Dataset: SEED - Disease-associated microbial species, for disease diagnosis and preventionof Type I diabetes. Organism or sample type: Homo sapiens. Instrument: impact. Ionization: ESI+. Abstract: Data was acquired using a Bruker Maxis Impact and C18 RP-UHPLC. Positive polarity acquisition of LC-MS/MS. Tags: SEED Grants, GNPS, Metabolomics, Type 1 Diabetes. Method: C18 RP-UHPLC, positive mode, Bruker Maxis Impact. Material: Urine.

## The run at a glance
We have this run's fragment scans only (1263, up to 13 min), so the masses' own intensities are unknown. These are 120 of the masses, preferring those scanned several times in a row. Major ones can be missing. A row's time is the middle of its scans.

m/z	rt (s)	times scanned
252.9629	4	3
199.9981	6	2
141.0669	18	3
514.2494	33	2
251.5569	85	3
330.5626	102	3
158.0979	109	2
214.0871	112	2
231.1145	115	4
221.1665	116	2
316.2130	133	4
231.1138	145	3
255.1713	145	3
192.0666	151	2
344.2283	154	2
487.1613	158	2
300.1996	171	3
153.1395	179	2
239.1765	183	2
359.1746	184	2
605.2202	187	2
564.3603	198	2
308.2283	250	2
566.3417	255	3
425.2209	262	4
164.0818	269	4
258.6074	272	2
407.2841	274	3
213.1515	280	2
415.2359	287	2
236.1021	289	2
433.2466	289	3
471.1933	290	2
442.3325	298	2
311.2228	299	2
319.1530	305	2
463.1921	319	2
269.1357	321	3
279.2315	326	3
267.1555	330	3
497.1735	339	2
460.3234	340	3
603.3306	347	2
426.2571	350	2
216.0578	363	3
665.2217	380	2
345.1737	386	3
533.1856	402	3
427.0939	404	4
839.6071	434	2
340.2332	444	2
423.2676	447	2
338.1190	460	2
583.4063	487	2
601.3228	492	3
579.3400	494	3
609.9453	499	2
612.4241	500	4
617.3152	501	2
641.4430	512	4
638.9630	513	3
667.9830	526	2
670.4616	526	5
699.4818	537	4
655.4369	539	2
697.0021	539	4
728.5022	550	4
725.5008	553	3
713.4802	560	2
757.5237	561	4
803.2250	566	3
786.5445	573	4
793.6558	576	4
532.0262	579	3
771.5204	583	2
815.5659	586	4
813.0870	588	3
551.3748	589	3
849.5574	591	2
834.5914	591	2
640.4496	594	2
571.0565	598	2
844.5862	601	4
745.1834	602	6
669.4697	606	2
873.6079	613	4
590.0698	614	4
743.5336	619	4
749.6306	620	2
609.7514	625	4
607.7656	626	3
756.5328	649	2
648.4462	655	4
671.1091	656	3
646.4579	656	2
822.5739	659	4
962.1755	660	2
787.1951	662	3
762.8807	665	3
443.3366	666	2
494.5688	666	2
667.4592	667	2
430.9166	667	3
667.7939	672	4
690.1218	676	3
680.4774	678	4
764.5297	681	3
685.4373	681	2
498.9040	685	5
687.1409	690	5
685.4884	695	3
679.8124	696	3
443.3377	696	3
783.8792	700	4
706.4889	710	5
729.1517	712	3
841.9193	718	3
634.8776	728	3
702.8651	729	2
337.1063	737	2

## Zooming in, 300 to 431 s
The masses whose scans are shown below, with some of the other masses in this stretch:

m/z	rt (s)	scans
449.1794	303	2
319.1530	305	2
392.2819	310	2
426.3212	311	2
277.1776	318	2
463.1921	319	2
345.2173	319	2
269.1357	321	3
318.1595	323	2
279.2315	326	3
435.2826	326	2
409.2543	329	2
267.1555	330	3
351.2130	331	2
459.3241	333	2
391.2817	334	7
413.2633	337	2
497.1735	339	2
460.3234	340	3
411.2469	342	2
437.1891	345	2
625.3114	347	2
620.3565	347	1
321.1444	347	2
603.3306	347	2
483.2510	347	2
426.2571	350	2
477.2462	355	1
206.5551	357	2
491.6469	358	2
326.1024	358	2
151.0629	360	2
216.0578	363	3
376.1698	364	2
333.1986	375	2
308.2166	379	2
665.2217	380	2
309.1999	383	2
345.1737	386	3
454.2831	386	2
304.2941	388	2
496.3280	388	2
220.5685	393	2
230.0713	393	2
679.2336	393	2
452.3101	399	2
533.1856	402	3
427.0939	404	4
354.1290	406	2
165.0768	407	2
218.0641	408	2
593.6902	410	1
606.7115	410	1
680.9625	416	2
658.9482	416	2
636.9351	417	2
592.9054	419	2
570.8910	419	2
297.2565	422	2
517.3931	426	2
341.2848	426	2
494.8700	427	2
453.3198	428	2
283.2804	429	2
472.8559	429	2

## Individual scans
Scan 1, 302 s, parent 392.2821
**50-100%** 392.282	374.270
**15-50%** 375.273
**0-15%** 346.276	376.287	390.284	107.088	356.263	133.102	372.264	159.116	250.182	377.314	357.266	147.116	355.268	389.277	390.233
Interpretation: Ion formula C23H38NO4+; adduct and structure open. Confidence 0.98.
Peak assignments: m/z 392.282 C23H38NO4+ precursor; m/z 374.270 C23H36NO3+ (H2O lost); m/z 356.263 C23H34NO2+ (2 H2O lost); m/z 346.276 C22H36NO2+ (CH2O2 lost); m/z 250.182 C15H24NO2+; m/z 133.102 C10H13+

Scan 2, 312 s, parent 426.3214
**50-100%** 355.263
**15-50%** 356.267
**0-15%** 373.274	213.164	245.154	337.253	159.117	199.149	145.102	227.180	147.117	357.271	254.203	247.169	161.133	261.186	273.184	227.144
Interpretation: Level 3: C24H40O5 | [M+NH4]+ | cholic acid or isomer | C1CC2C3C(O)CC4CC(O)CCC4(C)C3CC(O)C2(C)C1C(C)CCC(=O)O.
Peak assignments: m/z 373.274 C24H37O3+ (2 H2O + NH3 lost); m/z 355.263 C24H35O2+; m/z 337.253 C24H33O+; m/z 227.180 C17H23+; m/z 227.144 C16H19O+; m/z 213.164 C16H21+; m/z 199.149 C15H19+; m/z 161.133 C12H17+; m/z 159.117 C12H15+; m/z 147.117 C11H15+; m/z 145.102 C11H13+

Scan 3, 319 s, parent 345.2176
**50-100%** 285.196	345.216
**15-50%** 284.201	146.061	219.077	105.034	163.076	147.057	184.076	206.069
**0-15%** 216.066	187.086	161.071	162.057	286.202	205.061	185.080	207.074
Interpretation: Ion C20H29N2O3+, likely [M+H]+ of C20H28N2O3; structure open. Confidence 0.83.
Peak assignments: m/z 345.216 C20H29N2O3+ precursor; m/z 285.196 C18H25N2O+ (C2H4O2 lost); m/z 284.201 C19H26NO+ (CH3NO2 lost); m/z 219.077 C11H11N2O3+; m/z 216.066 C12H10NO3+; m/z 205.061 C10H9N2O3+; m/z 187.086 C11H11N2O+; m/z 184.076 C12H10NO+; m/z 163.076 C10H11O2+; m/z 162.057 C9H8NO2+; m/z 161.071 C9H9N2O+; m/z 147.057 C8H7N2O+; m/z 146.061 C9H8NO+; m/z 105.034 C7H5O+

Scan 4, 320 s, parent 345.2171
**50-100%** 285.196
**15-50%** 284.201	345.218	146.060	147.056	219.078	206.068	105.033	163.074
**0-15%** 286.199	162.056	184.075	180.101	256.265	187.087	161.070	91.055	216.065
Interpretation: Ion C20H29N2O3+, likely [M+H]+ of C20H28N2O3; structure open. Confidence 0.82.
Peak assignments: m/z 345.218 C20H29N2O3+ precursor; m/z 285.196 C18H25N2O+ (C2H4O2 lost); m/z 284.201 C19H26NO+ (CH3NO2 lost); m/z 219.078 C11H11N2O3+; m/z 216.065 C12H10NO3+; m/z 187.087 C11H11N2O+; m/z 184.075 C12H10NO+; m/z 180.101 C10H14NO2+; m/z 162.056 C9H8NO2+; m/z 161.070 C9H9N2O+; m/z 147.056 C8H7N2O+; m/z 146.060 C9H8NO+; m/z 105.033 C7H5O+; m/z 91.055 C7H7+

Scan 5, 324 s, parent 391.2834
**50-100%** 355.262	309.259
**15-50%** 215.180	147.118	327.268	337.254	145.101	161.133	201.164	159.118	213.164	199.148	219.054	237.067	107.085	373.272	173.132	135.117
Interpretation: 12-Ketolithocholic acid, C24H38O4, [M+H]+, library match (level 2). SMILES CC(CCC(=O)O)C1CCC2C3CCC4CC(O)CCC4(C)C3CC(=O)C12C. Compound class: Steroids and steroid derivatives.
Peak assignments: m/z 373.272 C24H37O3+ (H2O lost); m/z 355.262 C24H35O2+ (2 H2O lost); m/z 337.254 C24H33O+ (3 H2O lost); m/z 327.268 C23H35O+ (CH2O2 + H2O lost); m/z 309.259 C23H33+; m/z 215.180 C16H23+; m/z 213.164 C16H21+; m/z 201.164 C15H21+; m/z 199.148 C15H19+; m/z 173.132 C13H17+; m/z 161.133 C12H17+; m/z 159.118 C12H15+; m/z 147.118 C11H15+; m/z 145.101 C11H13+; m/z 135.117 C10H15+; m/z 107.085 C8H11+

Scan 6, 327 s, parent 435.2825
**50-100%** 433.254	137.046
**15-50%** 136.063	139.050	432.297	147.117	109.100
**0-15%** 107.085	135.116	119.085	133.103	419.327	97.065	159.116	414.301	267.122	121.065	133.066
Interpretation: Best ion formula, uncertain: C24H39N2O5+. A better scan would help confirm this. Confidence 0.70.
Peak assignments: m/z 267.122 C14H19O5+; m/z 147.117 C11H15+; m/z 139.050 C6H7N2O2+; m/z 137.046 C4H9O5+; m/z 136.063 C4H10NO4+; m/z 135.116 C10H15+; m/z 133.103 C10H13+; m/z 133.066 C9H9O+; m/z 121.065 C8H9O+; m/z 119.085 C9H11+; m/z 109.100 C8H13+; m/z 107.085 C8H11+; m/z 97.065 C6H9O+

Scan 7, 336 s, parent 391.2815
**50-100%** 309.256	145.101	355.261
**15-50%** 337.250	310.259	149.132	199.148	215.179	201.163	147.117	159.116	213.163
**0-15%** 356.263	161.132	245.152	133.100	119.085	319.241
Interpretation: C24H38O4, seen as [M+H]+. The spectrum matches 12-Ketolithocholic acid, CC(CCC(=O)O)C1CCC2C3CCC4CC(O)CCC4(C)C3CC(=O)C12C (MSI level 2).
Peak assignments: m/z 319.241 C24H31+; m/z 215.179 C16H23+; m/z 213.163 C16H21+; m/z 201.163 C15H21+; m/z 199.148 C15H19+; m/z 161.132 C12H17+; m/z 159.116 C12H15+; m/z 149.132 C11H17+; m/z 147.117 C11H15+; m/z 145.101 C11H13+; m/z 133.100 C10H13+; m/z 119.085 C9H11+

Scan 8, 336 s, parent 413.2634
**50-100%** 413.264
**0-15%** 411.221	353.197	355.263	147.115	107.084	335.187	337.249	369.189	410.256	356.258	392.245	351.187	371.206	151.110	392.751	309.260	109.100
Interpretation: This mass peaks at the same time as that of scan 5, and the two masses fit one molecule, C24H38O4, as [M+H]+ there and [M+Na]+ here. So this ion is probably C24H38NaO4+.

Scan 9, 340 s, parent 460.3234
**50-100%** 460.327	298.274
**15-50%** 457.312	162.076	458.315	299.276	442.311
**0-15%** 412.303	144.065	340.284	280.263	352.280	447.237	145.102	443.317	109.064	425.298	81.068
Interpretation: Mass differences fit H2O to 442.311, C6H10O5 to 298.274, C6H12O6 to 280.263.

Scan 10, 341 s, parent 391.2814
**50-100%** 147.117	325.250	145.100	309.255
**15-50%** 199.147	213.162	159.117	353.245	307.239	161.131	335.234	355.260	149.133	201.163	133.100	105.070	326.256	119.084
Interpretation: Ion formula C24H39O4+; adduct and structure open. A better scan would help confirm this.

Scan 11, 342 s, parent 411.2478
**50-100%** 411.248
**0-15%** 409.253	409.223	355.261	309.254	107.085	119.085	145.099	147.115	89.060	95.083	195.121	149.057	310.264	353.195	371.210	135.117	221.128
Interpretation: Low-mass fragments fit 89.060 C4H9O2+.

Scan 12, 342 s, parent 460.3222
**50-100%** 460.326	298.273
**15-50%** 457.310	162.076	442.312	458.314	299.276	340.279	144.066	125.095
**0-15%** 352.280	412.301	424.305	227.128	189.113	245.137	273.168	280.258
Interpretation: Mass differences fit H2O to 442.312, 2 H2O to 424.305, C6H10O5 to 298.273, C6H12O6 to 280.258.

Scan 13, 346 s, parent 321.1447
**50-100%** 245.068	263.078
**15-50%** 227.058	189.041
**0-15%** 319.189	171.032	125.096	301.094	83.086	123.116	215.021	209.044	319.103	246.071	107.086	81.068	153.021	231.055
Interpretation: Low-mass fragments fit 83.086 C6H11+. Candidate ion formulas, none certain: C16H21N2O5+, score 0.16.

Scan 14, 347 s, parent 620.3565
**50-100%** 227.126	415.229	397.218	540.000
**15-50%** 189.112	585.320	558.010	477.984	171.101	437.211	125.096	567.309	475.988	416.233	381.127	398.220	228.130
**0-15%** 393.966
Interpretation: Mass differences fit H2O + NH3 to 585.320.

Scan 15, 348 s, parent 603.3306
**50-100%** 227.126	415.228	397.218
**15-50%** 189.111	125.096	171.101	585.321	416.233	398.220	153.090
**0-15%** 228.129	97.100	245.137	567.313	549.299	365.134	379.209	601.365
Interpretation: Mass differences fit H2O to 585.321, 2 H2O to 567.313, 3 H2O to 549.299. Candidate ion formulas, none certain: C32H47N2O9+, score 0.52. The first would be C32H46N2O9 as [M+H]+. Assuming C32H47N2O9+: fragment formulas: 585.321 C32H45N2O8+, 567.313 C32H43N2O7+, 549.299 C32H41N2O6+, 415.228 C23H31N2O5+, 365.134 C17H21N2O7+, 245.137 C12H21O5+, 227.126 C7H19N2O6+, 189.111 C9H17O4+, 153.090 C9H13O2+, 125.096 C8H13O+, 97.100 C7H13+.

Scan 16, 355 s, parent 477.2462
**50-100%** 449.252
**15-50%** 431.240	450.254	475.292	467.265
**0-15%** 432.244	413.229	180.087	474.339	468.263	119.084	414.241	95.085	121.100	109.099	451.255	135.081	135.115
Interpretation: Mass differences fit CO to 449.252, CH2O2 to 431.240, CH2O2 + H2O to 413.229. Candidate ion formulas, none certain: C21H37N2O10+, score 0.17; C25H37N2O5S+, score 0.09.

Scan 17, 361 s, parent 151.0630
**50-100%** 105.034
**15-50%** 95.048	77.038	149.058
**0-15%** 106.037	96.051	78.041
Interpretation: Ion C6H7N4O+, likely [M+H]+ of C6H6N4O; structure open. A better scan would help confirm this. Confidence 0.83.

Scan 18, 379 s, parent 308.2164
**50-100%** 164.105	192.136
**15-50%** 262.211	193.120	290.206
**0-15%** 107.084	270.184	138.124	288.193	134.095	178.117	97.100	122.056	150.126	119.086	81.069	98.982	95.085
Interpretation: Mass differences fit H2O to 290.206, CH2O2 to 262.211.

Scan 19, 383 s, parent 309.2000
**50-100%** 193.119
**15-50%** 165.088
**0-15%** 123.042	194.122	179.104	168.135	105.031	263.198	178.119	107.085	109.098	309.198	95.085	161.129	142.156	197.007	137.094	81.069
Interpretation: Candidate ion formulas, none certain: C13H29N2O6+, score 0.11.

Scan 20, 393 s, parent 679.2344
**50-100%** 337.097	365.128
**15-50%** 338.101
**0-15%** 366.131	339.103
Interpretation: Candidate ion formulas, none certain: C43H35O8+, score 0.12.

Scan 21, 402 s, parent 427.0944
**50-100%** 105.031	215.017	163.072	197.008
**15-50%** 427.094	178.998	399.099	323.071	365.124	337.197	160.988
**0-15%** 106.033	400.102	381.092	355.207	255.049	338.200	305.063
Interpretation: Mass differences fit CO to 399.099, CH2O2 to 381.092. Candidate ion formulas, none certain: C16H19N4O8S+, score 0.20.

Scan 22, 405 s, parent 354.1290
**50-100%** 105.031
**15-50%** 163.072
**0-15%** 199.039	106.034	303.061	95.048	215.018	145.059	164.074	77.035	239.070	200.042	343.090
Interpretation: Best ion formula, uncertain: C18H21NNaO5+. This ion alone may not settle the call. Confidence 0.87.
Peak assignments: m/z 105.031 C5H6NaO+; m/z 95.048 C4H8NaO+

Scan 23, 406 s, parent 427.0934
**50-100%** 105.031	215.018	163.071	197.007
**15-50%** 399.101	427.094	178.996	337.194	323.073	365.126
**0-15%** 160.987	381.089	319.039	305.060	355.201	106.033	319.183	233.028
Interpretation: Mass differences fit CO to 399.101, CH2O2 to 381.089. Candidate ion formulas, none certain: C16H19N4O8S+, score 0.18.

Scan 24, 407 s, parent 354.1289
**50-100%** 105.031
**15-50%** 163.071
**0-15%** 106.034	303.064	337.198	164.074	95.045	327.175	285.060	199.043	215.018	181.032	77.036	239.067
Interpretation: Best ion formula, uncertain: C18H21NNaO5+. This ion alone may not settle the call. Confidence 0.78.
Peak assignments: m/z 105.031 C5H6NaO+

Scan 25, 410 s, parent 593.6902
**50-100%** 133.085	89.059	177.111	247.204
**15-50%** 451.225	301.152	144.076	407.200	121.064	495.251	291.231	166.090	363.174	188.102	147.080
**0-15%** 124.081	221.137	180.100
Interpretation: Low-mass fragments fit 89.059 C4H9O2+.

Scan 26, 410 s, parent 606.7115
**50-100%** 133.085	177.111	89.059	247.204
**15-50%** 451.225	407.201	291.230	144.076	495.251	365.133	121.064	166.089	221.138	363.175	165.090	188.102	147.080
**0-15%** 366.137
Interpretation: Low-mass fragments fit 89.059 C4H9O2+.

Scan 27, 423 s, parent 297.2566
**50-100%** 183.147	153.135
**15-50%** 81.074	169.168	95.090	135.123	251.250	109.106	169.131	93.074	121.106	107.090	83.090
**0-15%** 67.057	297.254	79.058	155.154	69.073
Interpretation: Mass differences fit CH2O2 to 251.250. Low-mass fragments fit 155.154 C9H19N2+.

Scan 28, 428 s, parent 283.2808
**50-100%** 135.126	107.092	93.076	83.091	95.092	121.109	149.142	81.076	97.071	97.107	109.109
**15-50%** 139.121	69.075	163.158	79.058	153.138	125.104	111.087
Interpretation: Unassigned.

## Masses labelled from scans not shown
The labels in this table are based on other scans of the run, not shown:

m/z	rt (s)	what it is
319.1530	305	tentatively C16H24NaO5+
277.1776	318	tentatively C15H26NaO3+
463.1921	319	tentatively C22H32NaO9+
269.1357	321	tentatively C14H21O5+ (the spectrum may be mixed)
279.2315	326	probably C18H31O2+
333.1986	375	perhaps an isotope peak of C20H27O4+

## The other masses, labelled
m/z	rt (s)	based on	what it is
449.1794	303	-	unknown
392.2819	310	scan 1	C23H38NO4+
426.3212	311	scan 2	tentatively cholic acid or an isomer, C24H40O5 [M+NH4]+
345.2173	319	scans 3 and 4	probably C20H28N2O3 [M+H]+
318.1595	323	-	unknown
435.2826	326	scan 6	tentatively C24H39N2O5+
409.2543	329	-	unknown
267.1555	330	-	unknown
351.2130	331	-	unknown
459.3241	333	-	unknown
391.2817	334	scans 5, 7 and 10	putatively 12-Ketolithocholic acid, C24H38O4 [M+H]+
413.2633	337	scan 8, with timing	probably [M+Na]+ of the molecule that gives 391.2817 (putatively 12-Ketolithocholic acid)
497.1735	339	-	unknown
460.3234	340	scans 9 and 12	unknown
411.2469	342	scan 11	unknown
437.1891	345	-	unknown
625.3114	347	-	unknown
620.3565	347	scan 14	unknown
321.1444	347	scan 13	unknown
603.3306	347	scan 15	unknown
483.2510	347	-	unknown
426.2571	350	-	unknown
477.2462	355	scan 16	unknown
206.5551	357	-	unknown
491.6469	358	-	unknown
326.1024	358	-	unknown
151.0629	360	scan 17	probably C6H6N4O [M+H]+
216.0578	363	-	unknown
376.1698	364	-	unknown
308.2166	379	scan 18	unknown
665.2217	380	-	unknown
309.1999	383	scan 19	unknown
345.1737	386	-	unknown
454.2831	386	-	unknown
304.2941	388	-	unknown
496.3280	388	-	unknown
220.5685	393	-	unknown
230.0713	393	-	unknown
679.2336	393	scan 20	unknown
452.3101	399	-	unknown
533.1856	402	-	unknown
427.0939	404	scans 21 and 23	unknown
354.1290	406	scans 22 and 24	tentatively C18H21NNaO5+
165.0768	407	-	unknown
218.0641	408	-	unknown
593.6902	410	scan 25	unknown
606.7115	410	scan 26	unknown
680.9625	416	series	likely an ethoxylated polymer, one of a series with steps of C2H4O
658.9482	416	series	likely an ethoxylated polymer, one of a series with steps of C2H4O
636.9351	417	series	likely an ethoxylated polymer, one of a series with steps of C2H4O
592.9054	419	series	likely an ethoxylated polymer, one of a series with steps of C2H4O
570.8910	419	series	likely an ethoxylated polymer, one of a series with steps of C2H4O
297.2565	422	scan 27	unknown
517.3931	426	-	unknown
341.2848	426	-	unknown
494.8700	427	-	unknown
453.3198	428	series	likely an ethoxylated polymer, one of a series with steps of C2H4O
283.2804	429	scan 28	unknown
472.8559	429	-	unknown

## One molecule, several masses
- At 334 s, 2 masses probably come from one molecule, putatively 12-Ketolithocholic acid (C24H38O4): 391.2817 [M+H]+ and 413.2633 [M+Na]+.